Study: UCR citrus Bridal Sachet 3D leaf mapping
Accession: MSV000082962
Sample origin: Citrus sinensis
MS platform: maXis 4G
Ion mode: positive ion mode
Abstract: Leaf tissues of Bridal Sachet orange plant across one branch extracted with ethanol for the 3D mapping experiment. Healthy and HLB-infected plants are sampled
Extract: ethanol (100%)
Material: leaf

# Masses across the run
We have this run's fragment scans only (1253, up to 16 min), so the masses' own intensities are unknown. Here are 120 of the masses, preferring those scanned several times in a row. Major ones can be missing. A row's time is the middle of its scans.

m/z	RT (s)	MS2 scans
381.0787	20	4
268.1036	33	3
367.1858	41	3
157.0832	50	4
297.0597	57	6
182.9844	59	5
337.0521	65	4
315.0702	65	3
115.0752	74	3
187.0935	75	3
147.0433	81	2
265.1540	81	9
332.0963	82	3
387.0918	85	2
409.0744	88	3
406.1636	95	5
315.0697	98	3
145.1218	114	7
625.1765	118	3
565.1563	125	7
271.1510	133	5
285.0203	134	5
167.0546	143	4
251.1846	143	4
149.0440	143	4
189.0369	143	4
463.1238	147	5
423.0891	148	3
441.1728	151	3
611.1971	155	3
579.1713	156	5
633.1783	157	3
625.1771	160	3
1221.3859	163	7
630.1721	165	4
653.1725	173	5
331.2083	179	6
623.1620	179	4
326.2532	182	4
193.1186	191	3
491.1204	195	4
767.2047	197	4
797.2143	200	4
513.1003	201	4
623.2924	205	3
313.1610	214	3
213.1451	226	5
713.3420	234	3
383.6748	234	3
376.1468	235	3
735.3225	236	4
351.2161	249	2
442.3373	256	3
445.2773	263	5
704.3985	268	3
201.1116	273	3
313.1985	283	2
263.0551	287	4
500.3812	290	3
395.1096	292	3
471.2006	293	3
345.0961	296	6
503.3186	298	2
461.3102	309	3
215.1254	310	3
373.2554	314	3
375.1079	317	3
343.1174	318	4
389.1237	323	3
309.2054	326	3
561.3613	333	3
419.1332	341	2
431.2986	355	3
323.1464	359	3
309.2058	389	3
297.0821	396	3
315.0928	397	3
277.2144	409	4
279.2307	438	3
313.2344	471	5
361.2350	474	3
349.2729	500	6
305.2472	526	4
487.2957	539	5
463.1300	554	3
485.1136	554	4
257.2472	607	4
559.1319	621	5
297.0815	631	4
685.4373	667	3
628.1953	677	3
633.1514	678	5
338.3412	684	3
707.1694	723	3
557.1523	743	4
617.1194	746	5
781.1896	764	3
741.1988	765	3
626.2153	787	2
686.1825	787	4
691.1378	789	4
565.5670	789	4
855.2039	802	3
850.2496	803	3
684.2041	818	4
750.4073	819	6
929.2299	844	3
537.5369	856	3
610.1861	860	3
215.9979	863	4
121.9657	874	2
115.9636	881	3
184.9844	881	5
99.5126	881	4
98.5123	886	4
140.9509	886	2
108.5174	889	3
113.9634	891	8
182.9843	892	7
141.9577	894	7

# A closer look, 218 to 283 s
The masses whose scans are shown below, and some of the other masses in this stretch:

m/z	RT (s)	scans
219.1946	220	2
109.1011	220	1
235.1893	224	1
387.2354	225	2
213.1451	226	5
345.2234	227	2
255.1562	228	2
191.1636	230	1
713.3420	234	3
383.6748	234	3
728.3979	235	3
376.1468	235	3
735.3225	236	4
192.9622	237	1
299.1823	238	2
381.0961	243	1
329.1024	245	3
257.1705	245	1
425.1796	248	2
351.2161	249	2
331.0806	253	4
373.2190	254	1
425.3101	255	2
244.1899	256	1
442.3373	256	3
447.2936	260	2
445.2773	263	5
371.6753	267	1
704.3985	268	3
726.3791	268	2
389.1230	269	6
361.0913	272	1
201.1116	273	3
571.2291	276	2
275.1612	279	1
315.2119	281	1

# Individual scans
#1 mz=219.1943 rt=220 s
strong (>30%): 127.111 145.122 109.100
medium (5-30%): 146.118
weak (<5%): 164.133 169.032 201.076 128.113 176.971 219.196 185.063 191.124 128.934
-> Tentative composition C12H27O3+. Estimated probability 0.50.
Fragment ions:
219.196 C12H27O3+ precursor
145.122 C8H17O2+ loss of C4H10O
109.100 C8H13+

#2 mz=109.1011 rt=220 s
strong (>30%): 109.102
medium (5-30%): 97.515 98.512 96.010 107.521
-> Tentative composition C8H13+. Possibly formed in the source.

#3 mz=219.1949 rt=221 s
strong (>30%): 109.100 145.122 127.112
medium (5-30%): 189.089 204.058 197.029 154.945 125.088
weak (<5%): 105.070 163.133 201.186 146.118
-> Tentative composition C12H27O3+. Estimated probability 0.50.
Fragment ions:
163.133 C8H19O3+ loss of C4H8
145.122 C8H17O2+ loss of C4H10O
109.100 C8H13+

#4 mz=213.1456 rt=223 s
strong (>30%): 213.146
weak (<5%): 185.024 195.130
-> Composition C10H22NaO3+; not identified further. This ion alone may not settle the call.

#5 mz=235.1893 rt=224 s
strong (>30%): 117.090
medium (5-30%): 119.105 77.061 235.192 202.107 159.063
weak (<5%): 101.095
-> Tentative composition C12H27O4+. Estimated probability 0.65.
Fragment ions:
119.105 C6H15O2+ loss of C6H12O2
117.090 C6H13O2+ loss of C6H14O2
101.095 C6H13O+ loss of C6H14O3

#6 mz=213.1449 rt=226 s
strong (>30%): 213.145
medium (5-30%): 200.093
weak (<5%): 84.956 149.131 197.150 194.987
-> Tentative composition C10H22NaO3+. This ion alone may not settle the call.

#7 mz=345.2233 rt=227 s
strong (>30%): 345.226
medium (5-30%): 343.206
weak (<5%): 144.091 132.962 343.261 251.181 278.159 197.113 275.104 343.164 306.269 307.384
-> Composition C16H34NaO6+; not identified further. This ion alone may not settle the call.

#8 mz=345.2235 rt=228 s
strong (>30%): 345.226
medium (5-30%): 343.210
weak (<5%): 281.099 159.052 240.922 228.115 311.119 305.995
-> Composition C16H34NaO6+; not identified further. This ion alone may not settle the call.

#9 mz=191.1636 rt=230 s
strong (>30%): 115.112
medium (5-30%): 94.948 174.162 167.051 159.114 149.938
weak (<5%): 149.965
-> Likely formula C10H22O3 ([M+H]+, ion C10H23O3+). This scan alone may not settle the call. Estimated probability 0.91.
Fragment ions:
115.112 C7H15O+ loss of C3H8O2

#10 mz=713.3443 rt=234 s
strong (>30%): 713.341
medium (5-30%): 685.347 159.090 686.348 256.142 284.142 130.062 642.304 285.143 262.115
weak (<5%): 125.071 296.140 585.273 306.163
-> Likely formula C37H44N8O7 ([M+H]+, ion C37H45N8O7+). Estimated probability 0.93. Likely class: Carboxylic acids and derivatives. This scan alone may not settle the call.
Candidates for C37H44N8O7 [M+H]+, with the chance of each:
CC1NC(=O)CNC(=O)CNC(=O)C(Cc2ccccc2)NC(=O)C(Cc2c[nH]c3ccccc23)NC(=O)C2CCCN2C(=O)C2CCCN2C1=O (in silico), p=0.19
none of these, p=0.81
Fragment ions:
713.341 C37H45N8O7+ precursor
685.347 C36H45N8O6+ loss of CO
642.304 C34H40N7O6+ loss of C3H5NO
306.163 C12H24N3O6+
159.090 C10H11N2+
125.071 C6H9N2O+

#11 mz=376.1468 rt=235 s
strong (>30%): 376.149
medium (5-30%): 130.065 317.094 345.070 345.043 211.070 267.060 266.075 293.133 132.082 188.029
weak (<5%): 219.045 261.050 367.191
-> No confident match or formula.

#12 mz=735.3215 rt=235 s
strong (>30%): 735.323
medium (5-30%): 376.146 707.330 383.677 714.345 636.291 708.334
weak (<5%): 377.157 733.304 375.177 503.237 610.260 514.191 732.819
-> Appears at about the same time as scan 10, and the two masses fit one molecule, C37H44N8O7, as [M+H]+ there and [M+Na]+ here. [M+Na]+ of C37H44N8O7; a weak lead is Citrusin II, CC1NC(=O)C2CCCN2C(=O)CNC(=O)CNC(=O)C(Cc2c[nH]c3ccccc23)NC(=O)C(Cc2ccccc2)NC(=O)C2CCCN2C1=O or something close to it. This scan alone may not settle the call. Estimated probability 0.51.
Fragment ions:
735.323 C37H44N8NaO7+ precursor
707.330 C36H44N8NaO6+ loss of CO

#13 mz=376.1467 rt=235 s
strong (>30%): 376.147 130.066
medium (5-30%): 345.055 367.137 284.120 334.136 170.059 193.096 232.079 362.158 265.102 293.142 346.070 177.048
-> Precursor loses C2H2O to 334.136.

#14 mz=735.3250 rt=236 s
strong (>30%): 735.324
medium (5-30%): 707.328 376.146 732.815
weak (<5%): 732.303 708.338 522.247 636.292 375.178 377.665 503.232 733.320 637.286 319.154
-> Comes out with scan 10, and the two masses fit one molecule, C37H44N8O7, as [M+H]+ there and [M+Na]+ here. [M+Na]+ of C37H44N8O7; a weak lead is Citrusin II, CC1NC(=O)C2CCCN2C(=O)CNC(=O)CNC(=O)C(Cc2c[nH]c3ccccc23)NC(=O)C(Cc2ccccc2)NC(=O)C2CCCN2C1=O or something close to it. This scan alone may not settle the call. Estimated probability 0.51.
Fragment ions:
707.328 C36H44N8NaO6+ loss of CO

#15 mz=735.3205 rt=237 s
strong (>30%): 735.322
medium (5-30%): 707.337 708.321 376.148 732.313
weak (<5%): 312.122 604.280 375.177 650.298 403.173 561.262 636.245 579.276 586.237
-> Comes out with scan 10, and together they fit one molecule, C37H44N8O7, as [M+H]+ there and [M+Na]+ here. That would make the ion C37H44N8NaO7+.

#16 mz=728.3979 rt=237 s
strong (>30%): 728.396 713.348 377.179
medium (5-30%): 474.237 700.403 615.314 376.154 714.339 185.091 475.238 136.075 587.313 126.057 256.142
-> Tentative composition C36H54N7O9+. Estimated probability 0.58.
Candidates for C36H53N7O9 [M+H]+, with the chance of each:
CC(C)CC1NC(=O)C(Cc2ccc(O)cc2)NC(=O)CNC(=O)C(CO)NC(=O)C2CCCN2C(=O)C2CCCN2C(=O)C(CC(C)C)NC1=O, p=0.22
Citrusin III, CC(C)CC1NC(=O)C2CCCN2C(=O)C(CO)NC(=O)CNC(=O)C(Cc2ccc(O)cc2)NC(=O)C2CCCN2C(=O)C(CC(C)C)NC1=O, p=0.10
none of these, p=0.68
Fragment ions:
728.396 C36H54N7O9+ precursor
700.403 C35H54N7O8+ loss of CO
185.091 C8H13N2O3+
136.075 C8H10NO+

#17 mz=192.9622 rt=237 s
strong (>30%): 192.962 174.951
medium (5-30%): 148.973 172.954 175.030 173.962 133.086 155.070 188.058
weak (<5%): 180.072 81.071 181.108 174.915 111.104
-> Tentative composition C7H5Cl2O2+. The selected precursor is its M+2 isotope peak.

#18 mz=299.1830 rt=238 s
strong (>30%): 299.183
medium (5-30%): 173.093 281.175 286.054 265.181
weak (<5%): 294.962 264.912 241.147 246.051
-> Tentative composition C16H27O5+. This scan alone may not settle the call.

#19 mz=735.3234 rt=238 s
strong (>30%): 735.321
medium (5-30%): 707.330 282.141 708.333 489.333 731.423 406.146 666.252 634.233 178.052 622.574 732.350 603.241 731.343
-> Appears at about the same time as scan 10, and together they fit one molecule, C37H44N8O7, as [M+H]+ there and [M+Na]+ here. [M+Na]+ of C37H44N8O7; a weak lead is Citrusin II, CC1NC(=O)C2CCCN2C(=O)CNC(=O)CNC(=O)C(Cc2c[nH]c3ccccc23)NC(=O)C(Cc2ccccc2)NC(=O)C2CCCN2C1=O or something close to it. This scan alone may not settle the call. Estimated probability 0.51.
Fragment ions:
735.321 C37H44N8NaO7+ precursor
707.330 C36H44N8NaO6+ loss of CO

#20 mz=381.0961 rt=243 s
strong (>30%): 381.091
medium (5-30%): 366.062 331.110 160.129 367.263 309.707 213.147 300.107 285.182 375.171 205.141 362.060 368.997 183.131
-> Tentative composition C19H18NaO7+. This scan alone may not settle the call.

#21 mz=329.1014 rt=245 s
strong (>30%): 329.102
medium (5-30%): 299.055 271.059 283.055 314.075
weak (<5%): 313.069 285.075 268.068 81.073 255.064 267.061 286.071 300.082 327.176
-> Likely formula C18H16O6 ([M+H]+, ion C18H17O6+). Estimated probability 0.90. Likely class: Flavonoids.
Candidates for C18H16O6 [M+H]+, with the chance of each:
4'-Hydroxy-5,6,7-trimethoxyflavone, COc1cc2oc(-c3ccc(O)cc3)cc(=O)c2c(OC)c1OC, p=0.07
5-hydroxy-2,6,7-trimethoxy-3-phenylchromen-4-one, COc1cc2oc(OC)c(-c3ccccc3)c(=O)c2c(O)c1OC, p=0.03
none of these, p=0.90
Fragment ions:
329.102 C18H17O6+ precursor
313.069 C17H13O6+ loss of CH4
299.055 C16H11O6+ loss of C2H6
285.075 C16H13O5+ loss of C2H4O
271.059 C15H11O5+ loss of C3H6O
255.064 C15H11O4+ loss of C3H6O2

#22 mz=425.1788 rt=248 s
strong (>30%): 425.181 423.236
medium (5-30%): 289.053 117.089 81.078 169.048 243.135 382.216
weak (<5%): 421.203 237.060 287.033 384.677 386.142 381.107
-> Composition C19H30NaO9+; not identified further. This scan alone may not settle the call.

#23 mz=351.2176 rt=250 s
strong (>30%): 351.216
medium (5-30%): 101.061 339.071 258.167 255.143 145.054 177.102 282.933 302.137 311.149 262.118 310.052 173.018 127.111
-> Tentative composition C20H31O5+. This scan alone may not settle the call.

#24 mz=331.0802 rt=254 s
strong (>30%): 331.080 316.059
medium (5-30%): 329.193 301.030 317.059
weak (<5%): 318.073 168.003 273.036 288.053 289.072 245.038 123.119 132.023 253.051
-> Tentative composition C17H15O7+. Estimated probability 0.86. Likely class: Flavonoids.
Fragment ions:
331.080 C17H15O7+ precursor
289.072 C15H13O6+ loss of C2H2O

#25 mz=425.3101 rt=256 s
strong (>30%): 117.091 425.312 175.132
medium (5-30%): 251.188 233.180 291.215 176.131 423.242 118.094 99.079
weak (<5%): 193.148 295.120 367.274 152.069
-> Likely PPG (7), CC(O)COC(C)COC(C)COC(C)COC(C)COC(C)COC(C)CO (C21H44O8, [M+H]+). This scan alone may not settle the call. Estimated probability 0.77.
Candidates for C21H44O8 [M+H]+, with the chance of each:
PPG (7), CC(O)COC(C)COC(C)COC(C)COC(C)COC(C)COC(C)CO, p=0.77
CC(O)COCC(C)OCC(C)OCC(C)OCC(C)OCC(C)OCC(C)O, p=0.03
none of these, p=0.20
Fragment ions:
425.312 C21H45O8+ precursor
291.215 C15H31O5+ loss of C6H14O3
175.132 C9H19O3+
117.091 C6H13O2+
99.079 C6H11O+

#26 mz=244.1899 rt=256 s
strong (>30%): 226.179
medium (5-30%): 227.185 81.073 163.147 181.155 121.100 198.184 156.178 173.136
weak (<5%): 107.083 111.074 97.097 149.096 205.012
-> Tentative composition C13H26NO3+. This scan alone may not settle the call. Estimated probability 0.89.
Fragment ions:
226.179 C13H24NO2+ loss of H2O
198.184 C12H24NO+ loss of CH2O2
163.147 C12H19+
149.096 C10H13O+
121.100 C9H13+

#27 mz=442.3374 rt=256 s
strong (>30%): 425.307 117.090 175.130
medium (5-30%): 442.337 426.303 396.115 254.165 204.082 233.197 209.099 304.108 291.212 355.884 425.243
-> Comes out with scan 25, and together they fit one molecule, C21H44O8, as [M+H]+ there and [M+NH4]+ here. So this ion is probably C21H48NO8+.
Fragment ions:
442.337 C21H48NO8+ precursor
426.303 C20H44NO8+ loss of CH4
425.307 C21H45O8+ loss of NH3
117.090 C6H13O2+

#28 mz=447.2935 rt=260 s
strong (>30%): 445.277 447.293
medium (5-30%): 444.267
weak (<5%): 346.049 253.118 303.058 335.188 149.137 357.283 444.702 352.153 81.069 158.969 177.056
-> Elutes with scan 25, and the two masses fit one molecule, C21H44O8, as [M+H]+ there and [M+Na]+ here. The ion is then C21H44NaO8+.

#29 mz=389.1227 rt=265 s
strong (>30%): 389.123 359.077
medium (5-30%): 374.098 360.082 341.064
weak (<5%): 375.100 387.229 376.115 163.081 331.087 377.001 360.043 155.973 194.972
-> Likely formula C20H20O8 ([M+H]+, ion C20H21O8+). Estimated probability 0.88. Likely class: Flavonoids.
Fragment ions:
389.123 C20H21O8+ precursor
359.077 C18H15O8+ loss of C2H6
341.064 C18H13O7+

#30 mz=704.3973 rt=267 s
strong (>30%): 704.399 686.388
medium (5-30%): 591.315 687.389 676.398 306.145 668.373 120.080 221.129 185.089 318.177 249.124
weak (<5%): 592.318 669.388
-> Likely formula C34H53N7O9 ([M+H]+, ion C34H54N7O9+). Estimated probability 0.86. Likely class: Carboxylic acids and derivatives.
Fragment ions:
704.399 C34H54N7O9+ precursor
686.388 C34H52N7O8+ loss of H2O
676.398 C33H54N7O8+ loss of CO
668.373 C34H50N7O7+ loss of 2 H2O
249.124 C13H17N2O3+
221.129 C12H17N2O2+
120.080 C8H10N+

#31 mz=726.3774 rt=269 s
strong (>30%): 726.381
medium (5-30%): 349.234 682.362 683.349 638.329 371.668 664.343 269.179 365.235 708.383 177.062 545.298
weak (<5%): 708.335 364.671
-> Elutes with scan 30, and the two masses fit one molecule, C34H53N7O9, as [M+H]+ there and [M+Na]+ here. So this ion is probably C34H53N7NaO9+.

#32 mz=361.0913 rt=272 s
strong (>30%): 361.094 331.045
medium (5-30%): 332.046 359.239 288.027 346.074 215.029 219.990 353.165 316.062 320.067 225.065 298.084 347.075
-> Tentative composition C18H17O8+. Estimated probability 0.66. Likely class: Flavonoids.
Candidates for C18H16O8 [M+H]+, with the chance of each:
Sideritoflavone, COc1c(OC)c(O)c2c(=O)cc(-c3ccc(O)c(O)c3)oc2c1OC, p=0.21
none of these, p=0.79
Fragment ions:
361.094 C18H17O8+ precursor
347.075 C17H15O8+ loss of CH2
331.045 C16H11O8+ loss of C2H6

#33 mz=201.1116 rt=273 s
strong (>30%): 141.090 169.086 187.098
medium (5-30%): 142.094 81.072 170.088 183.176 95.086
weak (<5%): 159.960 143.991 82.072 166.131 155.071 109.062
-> Likely formula C10H16O4 ([M+H]+, ion C10H17O4+). This scan alone may not settle the call. Estimated probability 0.84.
Candidates for C10H16O4 [M+H]+, with the chance of each:
dimethyl cyclohexane-1,1-dicarboxylate, COC(=O)C1(C(=O)OC)CCCCC1, p=0.06
dimethyl cyclohexanedicarboxylate, COC(=O)C1CCC(C(=O)OC)CC1, p=0.06
none of these, p=0.88
Fragment ions:
169.086 C9H13O3+ loss of CH4O
141.090 C8H13O2+ loss of C2H4O2
95.086 C7H11+ loss of C3H6O4

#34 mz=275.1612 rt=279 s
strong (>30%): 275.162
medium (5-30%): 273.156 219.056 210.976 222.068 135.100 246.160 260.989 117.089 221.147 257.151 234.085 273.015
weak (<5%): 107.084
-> Composition C15H24NaO3+; not identified further. This ion alone may not settle the call.

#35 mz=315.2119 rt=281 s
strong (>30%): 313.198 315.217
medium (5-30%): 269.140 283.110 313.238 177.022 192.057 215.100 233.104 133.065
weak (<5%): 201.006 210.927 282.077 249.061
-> Tentative composition C15H32NaO5+. This ion alone may not settle the call.

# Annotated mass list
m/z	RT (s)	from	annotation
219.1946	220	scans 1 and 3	tentatively C12H27O3+
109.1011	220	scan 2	tentatively C8H13+
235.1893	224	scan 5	tentatively C12H27O4+
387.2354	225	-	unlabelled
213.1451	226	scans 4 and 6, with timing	probably [M+Na]+ of the molecule that gives 191.1636 (C10H22O3)
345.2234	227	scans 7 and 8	probably C16H34NaO6+
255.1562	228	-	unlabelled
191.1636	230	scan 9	probably C10H22O3 [M+H]+
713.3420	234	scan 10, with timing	probably [M+H]+ of the molecule that gives 735.3225 (tentatively Citrusin II or an isomer)
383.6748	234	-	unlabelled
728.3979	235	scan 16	tentatively C36H54N7O9+
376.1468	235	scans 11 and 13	unlabelled
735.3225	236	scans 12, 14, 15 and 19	tentatively Citrusin II or an isomer, C37H44N8O7 [M+Na]+
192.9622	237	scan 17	perhaps an isotope peak of C7H5Cl2O2+
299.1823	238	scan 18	tentatively C16H27O5+
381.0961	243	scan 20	tentatively C19H18NaO7+
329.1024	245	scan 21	probably C18H16O6 [M+H]+
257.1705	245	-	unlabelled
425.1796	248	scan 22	probably C19H30NaO9+
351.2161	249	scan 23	tentatively C20H31O5+
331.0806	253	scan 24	tentatively C17H15O7+
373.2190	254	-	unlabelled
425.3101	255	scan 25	likely PPG (7), C21H44O8 [M+H]+, usually a lab contaminant
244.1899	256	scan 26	tentatively C13H26NO3+
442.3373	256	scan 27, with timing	probably [M+NH4]+ of the molecule that gives 425.3101 (likely PPG (7)), usually a lab contaminant
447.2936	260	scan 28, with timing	probably [M+Na]+ of the molecule that gives 425.3101 (likely PPG (7)), usually a lab contaminant
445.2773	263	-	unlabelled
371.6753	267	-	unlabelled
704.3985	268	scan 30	probably C34H53N7O9 [M+H]+
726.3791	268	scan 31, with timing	probably [M+Na]+ of the molecule that gives 704.3985 (C34H53N7O9)
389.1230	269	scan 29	probably C20H20O8 [M+H]+
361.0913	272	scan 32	tentatively C18H17O8+
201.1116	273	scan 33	probably C10H16O4 [M+H]+
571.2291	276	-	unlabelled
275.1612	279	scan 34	probably C15H24NaO3+
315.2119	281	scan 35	tentatively C15H32NaO5+

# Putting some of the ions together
- At 230 s, 2 masses probably come from one molecule, C10H22O3: 191.1636 [M+H]+ and 213.1451 [M+Na]+.
- At 236 s, 2 masses probably come from one molecule, tentatively Citrusin II or an isomer (C37H44N8O7): 735.3225 [M+Na]+ and 713.3420 [M+H]+.
- At 255 s, 3 masses probably come from one molecule, likely PPG (7) (C21H44O8), usually a lab contaminant: 425.3101 [M+H]+, 447.2936 [M+Na]+ and 442.3373 [M+NH4]+.
- At 268 s, 2 masses probably come from one molecule, C34H53N7O9: 704.3985 [M+H]+ and 726.3791 [M+Na]+.